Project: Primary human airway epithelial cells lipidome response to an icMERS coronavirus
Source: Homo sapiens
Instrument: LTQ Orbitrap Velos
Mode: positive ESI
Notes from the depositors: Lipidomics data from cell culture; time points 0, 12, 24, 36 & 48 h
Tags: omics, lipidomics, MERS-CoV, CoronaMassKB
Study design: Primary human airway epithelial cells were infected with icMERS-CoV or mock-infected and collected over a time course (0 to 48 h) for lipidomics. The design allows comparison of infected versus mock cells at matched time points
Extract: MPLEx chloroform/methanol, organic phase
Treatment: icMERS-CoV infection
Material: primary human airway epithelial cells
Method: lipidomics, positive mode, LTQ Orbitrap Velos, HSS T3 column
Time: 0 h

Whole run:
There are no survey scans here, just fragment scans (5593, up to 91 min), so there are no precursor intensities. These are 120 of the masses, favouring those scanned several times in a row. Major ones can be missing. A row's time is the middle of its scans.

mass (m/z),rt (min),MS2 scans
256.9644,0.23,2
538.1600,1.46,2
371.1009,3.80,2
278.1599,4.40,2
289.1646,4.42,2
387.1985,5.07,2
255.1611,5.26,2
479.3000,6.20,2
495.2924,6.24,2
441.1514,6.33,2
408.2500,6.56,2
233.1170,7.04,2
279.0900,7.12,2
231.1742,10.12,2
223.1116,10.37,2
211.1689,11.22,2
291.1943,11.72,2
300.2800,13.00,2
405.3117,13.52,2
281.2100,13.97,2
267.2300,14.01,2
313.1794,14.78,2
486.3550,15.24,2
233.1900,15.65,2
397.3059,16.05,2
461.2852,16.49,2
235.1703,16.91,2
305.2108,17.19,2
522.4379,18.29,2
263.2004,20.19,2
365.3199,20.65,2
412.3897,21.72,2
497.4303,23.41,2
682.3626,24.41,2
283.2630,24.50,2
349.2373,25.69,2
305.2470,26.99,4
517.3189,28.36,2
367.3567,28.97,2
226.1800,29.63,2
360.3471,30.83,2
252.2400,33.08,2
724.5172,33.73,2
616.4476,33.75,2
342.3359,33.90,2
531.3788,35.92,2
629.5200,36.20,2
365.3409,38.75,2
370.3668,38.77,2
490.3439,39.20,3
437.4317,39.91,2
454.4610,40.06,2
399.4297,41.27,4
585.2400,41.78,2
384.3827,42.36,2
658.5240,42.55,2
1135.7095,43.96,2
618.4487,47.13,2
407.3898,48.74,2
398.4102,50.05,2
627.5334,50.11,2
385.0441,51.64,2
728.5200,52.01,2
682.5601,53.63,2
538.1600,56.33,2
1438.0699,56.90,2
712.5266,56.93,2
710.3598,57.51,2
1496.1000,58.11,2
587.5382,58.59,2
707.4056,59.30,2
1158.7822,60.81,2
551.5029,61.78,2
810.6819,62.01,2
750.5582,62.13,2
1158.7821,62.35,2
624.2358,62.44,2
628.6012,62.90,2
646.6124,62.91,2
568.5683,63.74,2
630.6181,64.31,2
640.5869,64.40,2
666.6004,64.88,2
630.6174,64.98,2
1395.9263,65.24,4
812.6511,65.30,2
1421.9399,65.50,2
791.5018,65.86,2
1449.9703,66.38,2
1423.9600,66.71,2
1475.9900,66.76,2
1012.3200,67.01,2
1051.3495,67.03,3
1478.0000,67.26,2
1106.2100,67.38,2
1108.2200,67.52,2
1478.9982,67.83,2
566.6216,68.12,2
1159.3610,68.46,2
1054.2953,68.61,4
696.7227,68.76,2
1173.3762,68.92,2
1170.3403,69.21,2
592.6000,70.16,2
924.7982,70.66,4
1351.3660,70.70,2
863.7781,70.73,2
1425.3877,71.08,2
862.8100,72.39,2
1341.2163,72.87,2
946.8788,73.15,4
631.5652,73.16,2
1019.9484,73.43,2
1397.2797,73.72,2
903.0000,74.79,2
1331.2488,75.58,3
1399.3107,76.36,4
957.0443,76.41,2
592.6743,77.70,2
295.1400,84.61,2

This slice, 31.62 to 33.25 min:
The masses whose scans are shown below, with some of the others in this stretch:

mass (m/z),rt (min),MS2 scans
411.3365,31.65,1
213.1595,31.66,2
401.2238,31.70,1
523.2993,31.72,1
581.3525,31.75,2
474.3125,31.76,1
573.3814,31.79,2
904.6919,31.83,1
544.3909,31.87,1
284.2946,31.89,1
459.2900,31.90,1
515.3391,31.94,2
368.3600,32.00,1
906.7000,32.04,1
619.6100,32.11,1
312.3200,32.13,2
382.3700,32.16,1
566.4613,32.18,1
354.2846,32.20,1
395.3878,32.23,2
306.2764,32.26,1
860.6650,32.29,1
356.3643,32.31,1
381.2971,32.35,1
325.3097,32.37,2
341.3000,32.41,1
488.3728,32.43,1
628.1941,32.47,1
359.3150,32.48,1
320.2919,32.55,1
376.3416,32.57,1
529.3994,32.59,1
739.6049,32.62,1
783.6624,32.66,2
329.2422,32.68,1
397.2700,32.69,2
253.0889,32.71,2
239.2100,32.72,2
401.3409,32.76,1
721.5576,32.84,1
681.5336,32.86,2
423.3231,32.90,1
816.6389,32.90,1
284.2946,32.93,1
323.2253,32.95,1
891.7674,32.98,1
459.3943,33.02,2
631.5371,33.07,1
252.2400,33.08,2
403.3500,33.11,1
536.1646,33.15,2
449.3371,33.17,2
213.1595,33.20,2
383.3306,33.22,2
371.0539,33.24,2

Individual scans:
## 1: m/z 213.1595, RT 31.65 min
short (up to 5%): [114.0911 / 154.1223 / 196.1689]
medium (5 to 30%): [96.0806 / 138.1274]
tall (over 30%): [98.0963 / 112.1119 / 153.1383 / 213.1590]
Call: Likely formula C11H20N2O2 ([M+H]+, ion C11H21N2O2+). (p = 0.90).
Annotated peaks:
96.0806: C6H10N+
98.0963: C6H12N+
112.1119: C7H14N+
138.1274: C9H16N+ (C2H5NO2 lost)
153.1383: C9H17N2+ (C2H4O2 lost)
213.1590: C11H21N2O2+ (precursor)

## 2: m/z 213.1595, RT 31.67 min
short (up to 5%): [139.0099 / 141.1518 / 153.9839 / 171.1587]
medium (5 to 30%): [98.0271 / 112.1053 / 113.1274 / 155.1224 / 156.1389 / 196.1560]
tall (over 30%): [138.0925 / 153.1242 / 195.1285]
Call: Ion formula probably C11H21N2O2+. Some main peaks are unassigned, so the spectrum may be mixed.

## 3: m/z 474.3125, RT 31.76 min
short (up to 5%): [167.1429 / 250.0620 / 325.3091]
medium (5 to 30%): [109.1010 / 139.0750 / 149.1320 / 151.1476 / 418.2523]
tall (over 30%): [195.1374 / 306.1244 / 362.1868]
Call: Fragments with one fitting formula: 151.1476 C11H19+, 149.1320 C11H17+, 109.1010 C8H13+. Candidate ion formulas, none certain: C28H45NO3P+ 0.42. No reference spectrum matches.

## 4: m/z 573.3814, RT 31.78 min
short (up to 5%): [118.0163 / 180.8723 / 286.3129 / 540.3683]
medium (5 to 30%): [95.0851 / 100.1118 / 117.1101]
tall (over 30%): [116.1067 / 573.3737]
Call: Fragments with one fitting formula: 116.1067 C6H14NO+, 100.1118 C6H14N+, 95.0851 C7H11+. Formula: undetermined. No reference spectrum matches.

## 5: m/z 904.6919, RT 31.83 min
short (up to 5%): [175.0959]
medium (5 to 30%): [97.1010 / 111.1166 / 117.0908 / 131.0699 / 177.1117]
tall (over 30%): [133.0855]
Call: Tentatively CCCCCCCCCCCCCCCCCCOCCOCCOCCOCCOCCOCCOCCOCCOCCOCCOCCOCCOCCOCCO or a related isomer (C46H94O15, [M+NH4]+). (p = 0.52).
Annotated peaks:
97.1010: C7H13+
111.1166: C8H15+
117.0908: C6H13O2+
131.0699: C6H11O3+
133.0855: C6H13O3+
177.1117: C8H17O4+
Ranked candidates for C46H94O15 [M+NH4]+:
CCCCCCCCCCCCCCCCCCOCCOCCOCCOCCOCCOCCOCCOCCOCCOCCOCCOCCOCCOCCO (36%)
none of these (64%)

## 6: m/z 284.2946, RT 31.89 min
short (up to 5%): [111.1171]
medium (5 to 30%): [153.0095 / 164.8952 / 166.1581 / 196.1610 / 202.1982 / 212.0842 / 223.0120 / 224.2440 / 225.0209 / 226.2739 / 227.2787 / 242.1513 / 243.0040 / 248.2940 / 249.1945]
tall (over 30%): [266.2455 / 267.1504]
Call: Ion formula probably C18H38NO+.

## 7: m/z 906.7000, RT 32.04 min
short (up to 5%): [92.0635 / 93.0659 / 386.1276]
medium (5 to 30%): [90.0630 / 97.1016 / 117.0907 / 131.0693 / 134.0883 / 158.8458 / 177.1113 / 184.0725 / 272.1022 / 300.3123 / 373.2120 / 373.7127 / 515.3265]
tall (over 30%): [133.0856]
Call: Fragments with one fitting formula: 117.0907 C6H13O2+, 97.1016 C7H13+. Formula: undetermined. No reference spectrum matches.

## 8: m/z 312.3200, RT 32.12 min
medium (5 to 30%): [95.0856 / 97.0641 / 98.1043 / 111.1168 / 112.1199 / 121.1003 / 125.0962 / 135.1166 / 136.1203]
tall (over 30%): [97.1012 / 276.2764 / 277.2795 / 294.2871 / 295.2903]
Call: Fragments with one fitting formula: 111.1168 C8H15+, 97.1012 C7H13+, 95.0856 C7H11+. Formula: undetermined. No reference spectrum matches.

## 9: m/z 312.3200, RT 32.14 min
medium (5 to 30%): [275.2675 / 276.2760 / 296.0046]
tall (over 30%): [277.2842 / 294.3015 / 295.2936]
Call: Neutral losses: NH3 to 295.2936, H2O + NH3 to 277.2842. Formula: undetermined. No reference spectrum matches.

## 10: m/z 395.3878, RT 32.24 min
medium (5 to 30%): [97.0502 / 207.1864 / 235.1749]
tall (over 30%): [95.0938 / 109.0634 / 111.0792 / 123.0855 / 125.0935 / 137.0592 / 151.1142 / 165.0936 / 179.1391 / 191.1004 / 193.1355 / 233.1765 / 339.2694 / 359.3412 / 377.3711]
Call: The ion is C26H51O2+. This scan alone may not settle the call. Some main peaks are unassigned, so the spectrum may be mixed.

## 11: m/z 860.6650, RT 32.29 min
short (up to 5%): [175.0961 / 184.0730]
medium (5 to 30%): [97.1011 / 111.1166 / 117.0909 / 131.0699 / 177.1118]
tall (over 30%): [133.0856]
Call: Tentatively CCCCCCCCCCCCCCCCCCOCCOCCOCCOCCOCCOCCOCCOCCOCCOCCOCCOCCOCCO or a related isomer (C44H90O14, [M+NH4]+). (p = 0.54). Class: Organooxygen compounds.
Annotated peaks:
97.1011: C7H13+
111.1166: C8H15+
117.0909: C6H13O2+
131.0699: C6H11O3+
133.0856: C6H13O3+
177.1118: C8H17O4+

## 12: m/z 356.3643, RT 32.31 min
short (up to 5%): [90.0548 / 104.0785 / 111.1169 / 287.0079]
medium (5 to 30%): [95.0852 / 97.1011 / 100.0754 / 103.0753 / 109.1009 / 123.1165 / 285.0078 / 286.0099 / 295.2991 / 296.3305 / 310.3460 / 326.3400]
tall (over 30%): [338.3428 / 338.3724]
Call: Fragments with one fitting formula: 123.1165 C9H15+, 109.1009 C8H13+, 103.0753 C5H11O2+, 100.0754 C5H10NO+, 97.1011 C7H13+, 95.0852 C7H11+. Formula: undetermined. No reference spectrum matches.

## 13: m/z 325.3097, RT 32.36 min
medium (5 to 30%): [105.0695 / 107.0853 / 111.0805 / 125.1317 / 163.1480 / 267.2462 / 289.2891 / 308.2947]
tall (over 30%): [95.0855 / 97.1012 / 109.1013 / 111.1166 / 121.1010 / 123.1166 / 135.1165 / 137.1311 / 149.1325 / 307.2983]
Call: Likely formula C21H40O2 ([M+H]+, ion C21H41O2+). (p = 0.90). Class: Fatty Acyls.
Annotated peaks:
95.0855: C7H11+
97.1012: C7H13+
105.0695: C8H9+
107.0853: C8H11+
109.1013: C8H13+
111.0805: C7H11O+
111.1166: C8H15+
121.1010: C9H13+
123.1166: C9H15+
125.1317: C9H17+
135.1165: C10H15+
149.1325: C11H17+
163.1480: C12H19+
289.2891: C21H37+ (2 H2O lost)
307.2983: C21H39O+ (H2O lost)

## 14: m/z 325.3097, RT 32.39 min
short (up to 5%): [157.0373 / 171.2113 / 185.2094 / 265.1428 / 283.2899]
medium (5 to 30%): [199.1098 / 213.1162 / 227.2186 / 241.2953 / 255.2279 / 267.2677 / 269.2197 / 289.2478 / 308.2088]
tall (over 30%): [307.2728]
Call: The ion is C21H41O2+. This scan alone may not settle the call. Some main peaks are unassigned, so the spectrum may be mixed.

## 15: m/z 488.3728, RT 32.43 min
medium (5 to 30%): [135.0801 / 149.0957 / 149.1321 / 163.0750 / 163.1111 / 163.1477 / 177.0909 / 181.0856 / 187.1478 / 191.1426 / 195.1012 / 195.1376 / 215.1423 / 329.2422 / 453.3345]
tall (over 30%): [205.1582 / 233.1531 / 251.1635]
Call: The ion is C30H50NO4+. (p = 0.99).
Annotated peaks:
135.0801: C9H11O+
149.0957: C10H13O+
149.1321: C11H17+
163.0750: C10H11O2+
163.1111: C11H15O+
163.1477: C12H19+
177.0909: C11H13O2+
181.0856: C10H13O3+
187.1478: C14H19+
191.1426: C13H19O+
195.1012: C11H15O3+
195.1376: C12H19O2+
205.1582: C14H21O+
215.1423: C15H19O+
233.1531: C15H21O2+
251.1635: C15H23O3+
453.3345: C30H45O3+ (H2O + NH3 lost)

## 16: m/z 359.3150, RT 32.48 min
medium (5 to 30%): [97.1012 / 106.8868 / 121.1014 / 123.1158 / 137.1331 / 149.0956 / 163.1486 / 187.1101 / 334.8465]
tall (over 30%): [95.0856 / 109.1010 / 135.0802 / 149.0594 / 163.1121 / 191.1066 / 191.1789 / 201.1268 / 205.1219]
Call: Ion formula probably C21H43O4+.

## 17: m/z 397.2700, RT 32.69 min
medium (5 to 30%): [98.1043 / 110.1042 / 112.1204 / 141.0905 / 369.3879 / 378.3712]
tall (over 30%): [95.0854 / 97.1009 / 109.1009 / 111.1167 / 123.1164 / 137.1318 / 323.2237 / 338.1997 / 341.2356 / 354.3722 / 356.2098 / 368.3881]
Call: Fragments with one fitting formula: 137.1318 C10H17+, 123.1164 C9H15+, 111.1167 C8H15+, 109.1009 C8H13+, 97.1009 C7H13+, 95.0854 C7H11+. Formula: undetermined. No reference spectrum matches.

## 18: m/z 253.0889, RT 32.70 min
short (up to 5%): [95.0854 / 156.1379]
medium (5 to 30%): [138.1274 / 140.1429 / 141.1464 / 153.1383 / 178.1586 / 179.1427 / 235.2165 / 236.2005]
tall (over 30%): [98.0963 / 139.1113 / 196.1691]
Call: Formula: undetermined. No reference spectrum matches.

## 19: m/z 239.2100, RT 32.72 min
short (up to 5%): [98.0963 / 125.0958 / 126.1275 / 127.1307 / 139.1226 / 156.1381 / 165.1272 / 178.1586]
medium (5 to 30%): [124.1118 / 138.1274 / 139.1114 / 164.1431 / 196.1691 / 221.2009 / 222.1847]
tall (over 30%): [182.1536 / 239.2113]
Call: Likely formula C14H26N2O ([M+H]+, ion C14H27N2O+). (p = 0.72).
Annotated peaks:
98.0963: C6H12N+
124.1118: C8H14N+
125.0958: C8H13O+
126.1275: C8H16N+
138.1274: C9H16N+
139.1114: C9H15O+
164.1431: C11H18N+ (C3H9NO lost)
178.1586: C12H20N+ (C2H7NO lost)
182.1536: C11H20NO+ (C3H7N lost)
196.1691: C12H22NO+ (C2H5N lost)
221.2009: C14H25N2+ (H2O lost)
222.1847: C14H24NO+ (NH3 lost)
239.2113: C14H27N2O+ (precursor)

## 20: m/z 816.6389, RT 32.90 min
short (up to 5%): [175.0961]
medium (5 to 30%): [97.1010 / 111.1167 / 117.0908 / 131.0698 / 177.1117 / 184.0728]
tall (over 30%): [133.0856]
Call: Likely formula C42H86O13 ([M+NH4]+, ion C42H90NO13+). (p = 0.93). Class: Organooxygen compounds.
Annotated peaks:
97.1010: C7H13+
111.1167: C8H15+
117.0908: C6H13O2+
131.0698: C6H11O3+
133.0856: C6H13O3+
177.1117: C8H17O4+
Ranked candidates for C42H86O13 [M+NH4]+:
CCCCCCCCCCCCCCCCCCOCCOCCOCCOCCOCCOCCOCCOCCOCCOCCOCCOCCO (49%)
none of these (51%)

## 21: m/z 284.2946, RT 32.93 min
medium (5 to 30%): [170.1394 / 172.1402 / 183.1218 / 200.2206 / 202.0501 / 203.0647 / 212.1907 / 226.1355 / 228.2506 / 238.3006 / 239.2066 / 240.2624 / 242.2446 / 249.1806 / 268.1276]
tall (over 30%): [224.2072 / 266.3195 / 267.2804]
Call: Ion formula probably C18H38NO+.

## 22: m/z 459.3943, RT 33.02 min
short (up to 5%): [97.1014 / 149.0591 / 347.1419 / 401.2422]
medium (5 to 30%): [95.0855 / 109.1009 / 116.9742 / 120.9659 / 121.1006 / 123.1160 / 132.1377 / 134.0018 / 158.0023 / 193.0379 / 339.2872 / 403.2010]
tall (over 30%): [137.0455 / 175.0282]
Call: Fragments with one fitting formula: 137.0455 C5H5N4O+, 132.1377 C7H18NO+, 123.1160 C9H15+, 121.1006 C9H13+, 109.1009 C8H13+, 95.0855 C7H11+. Formula: undetermined. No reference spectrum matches.

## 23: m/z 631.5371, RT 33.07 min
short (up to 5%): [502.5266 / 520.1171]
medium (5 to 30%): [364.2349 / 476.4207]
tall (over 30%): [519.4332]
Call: Likely inorganic or metal-containing ion. This scan alone may not settle the call. (p = 0.78)

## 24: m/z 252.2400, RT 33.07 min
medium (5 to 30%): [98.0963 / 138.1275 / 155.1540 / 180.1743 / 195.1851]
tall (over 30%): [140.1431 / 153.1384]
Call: Formula: undetermined. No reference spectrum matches.

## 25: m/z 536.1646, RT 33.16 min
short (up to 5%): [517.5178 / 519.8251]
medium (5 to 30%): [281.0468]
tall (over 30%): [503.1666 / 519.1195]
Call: Likely siloxane background ion. This scan alone may not settle the call. (p = 0.93)

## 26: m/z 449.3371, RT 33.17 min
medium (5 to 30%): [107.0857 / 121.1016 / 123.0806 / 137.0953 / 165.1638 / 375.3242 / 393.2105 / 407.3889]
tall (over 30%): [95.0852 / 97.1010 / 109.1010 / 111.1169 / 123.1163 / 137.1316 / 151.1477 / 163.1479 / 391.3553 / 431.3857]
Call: Fragments with one fitting formula: 165.1638 C12H21+, 163.1479 C12H19+, 151.1477 C11H19+, 137.1316 C10H17+, 123.1163 C9H15+, 123.0806 C8H11O+, 121.1016 C9H13+, 111.1169 C8H15+, 109.1010 C8H13+, 107.0857 C8H11+, 97.1010 C7H13+, 95.0852 C7H11+. Formula: undetermined. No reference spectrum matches.

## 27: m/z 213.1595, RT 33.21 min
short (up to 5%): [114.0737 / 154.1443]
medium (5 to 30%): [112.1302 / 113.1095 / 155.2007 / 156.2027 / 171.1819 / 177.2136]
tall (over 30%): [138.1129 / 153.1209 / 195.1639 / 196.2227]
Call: The ion is C11H21N2O2+. This scan alone may not settle the call. Some main peaks are unassigned, so the spectrum may be mixed.

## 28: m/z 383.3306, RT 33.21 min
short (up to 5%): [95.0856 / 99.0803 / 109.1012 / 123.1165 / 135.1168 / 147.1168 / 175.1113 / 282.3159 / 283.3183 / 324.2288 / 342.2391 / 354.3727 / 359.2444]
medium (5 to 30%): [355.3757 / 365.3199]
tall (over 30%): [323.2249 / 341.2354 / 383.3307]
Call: Neutral losses: H2O to 365.3199. Fragments with one fitting formula: 123.1165 C9H15+, 109.1012 C8H13+, 95.0856 C7H11+. Formula: undetermined. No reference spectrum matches.

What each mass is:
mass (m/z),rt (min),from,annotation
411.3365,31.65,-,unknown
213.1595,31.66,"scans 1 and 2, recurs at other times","probably C11H20N2O2 [M+H]+ (perhaps background, or a peak's tail)"
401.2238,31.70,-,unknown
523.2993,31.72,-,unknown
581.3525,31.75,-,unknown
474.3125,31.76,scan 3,unknown
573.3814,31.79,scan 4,unknown
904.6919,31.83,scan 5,"tentatively CCCCCCCCCCCCCCCCCCOCCOCCOCCOCCOCCOCCOCCOCCOCCOCCOCCOCCOCCOCCO or an isomer, C46H94O15 [M+NH4]+, usually a lab contaminant"
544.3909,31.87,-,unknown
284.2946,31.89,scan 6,tentatively C18H38NO+
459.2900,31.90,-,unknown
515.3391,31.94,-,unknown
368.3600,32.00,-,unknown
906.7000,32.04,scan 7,unknown
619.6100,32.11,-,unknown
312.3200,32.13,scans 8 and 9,unknown
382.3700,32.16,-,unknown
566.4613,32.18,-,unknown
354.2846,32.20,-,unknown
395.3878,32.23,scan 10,probably C26H51O2+ (the spectrum may be mixed)
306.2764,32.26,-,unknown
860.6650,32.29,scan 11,"tentatively CCCCCCCCCCCCCCCCCCOCCOCCOCCOCCOCCOCCOCCOCCOCCOCCOCCOCCOCCO or an isomer, C44H90O14 [M+NH4]+, usually a lab contaminant"
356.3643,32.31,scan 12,unknown
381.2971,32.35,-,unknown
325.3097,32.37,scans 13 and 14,probably C21H40O2 [M+H]+
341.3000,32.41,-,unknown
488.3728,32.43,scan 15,C30H50NO4+
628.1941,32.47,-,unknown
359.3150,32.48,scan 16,tentatively C21H43O4+
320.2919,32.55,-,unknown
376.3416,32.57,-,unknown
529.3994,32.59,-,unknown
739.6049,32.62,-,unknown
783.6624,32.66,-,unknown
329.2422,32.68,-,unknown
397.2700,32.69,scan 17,unknown
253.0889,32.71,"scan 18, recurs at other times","unknown (perhaps background, or a peak's tail)"
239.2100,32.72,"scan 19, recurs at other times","probably C14H26N2O [M+H]+ (perhaps background, or a peak's tail)"
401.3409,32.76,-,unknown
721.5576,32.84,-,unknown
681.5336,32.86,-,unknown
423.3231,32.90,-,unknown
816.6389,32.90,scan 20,probably C42H86O13 [M+NH4]+
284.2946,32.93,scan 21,tentatively C18H38NO+
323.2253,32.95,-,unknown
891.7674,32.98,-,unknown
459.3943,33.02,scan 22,unknown
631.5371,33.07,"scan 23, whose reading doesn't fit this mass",unknown
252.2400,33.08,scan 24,unknown
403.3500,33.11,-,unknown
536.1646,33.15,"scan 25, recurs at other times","probably a siloxane background ion (perhaps background, or a peak's tail)"
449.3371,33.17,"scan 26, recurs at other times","unknown (perhaps background, or a peak's tail)"
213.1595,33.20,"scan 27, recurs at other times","probably C11H21N2O2+ (the spectrum may be mixed) (perhaps background, or a peak's tail)"
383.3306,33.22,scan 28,unknown
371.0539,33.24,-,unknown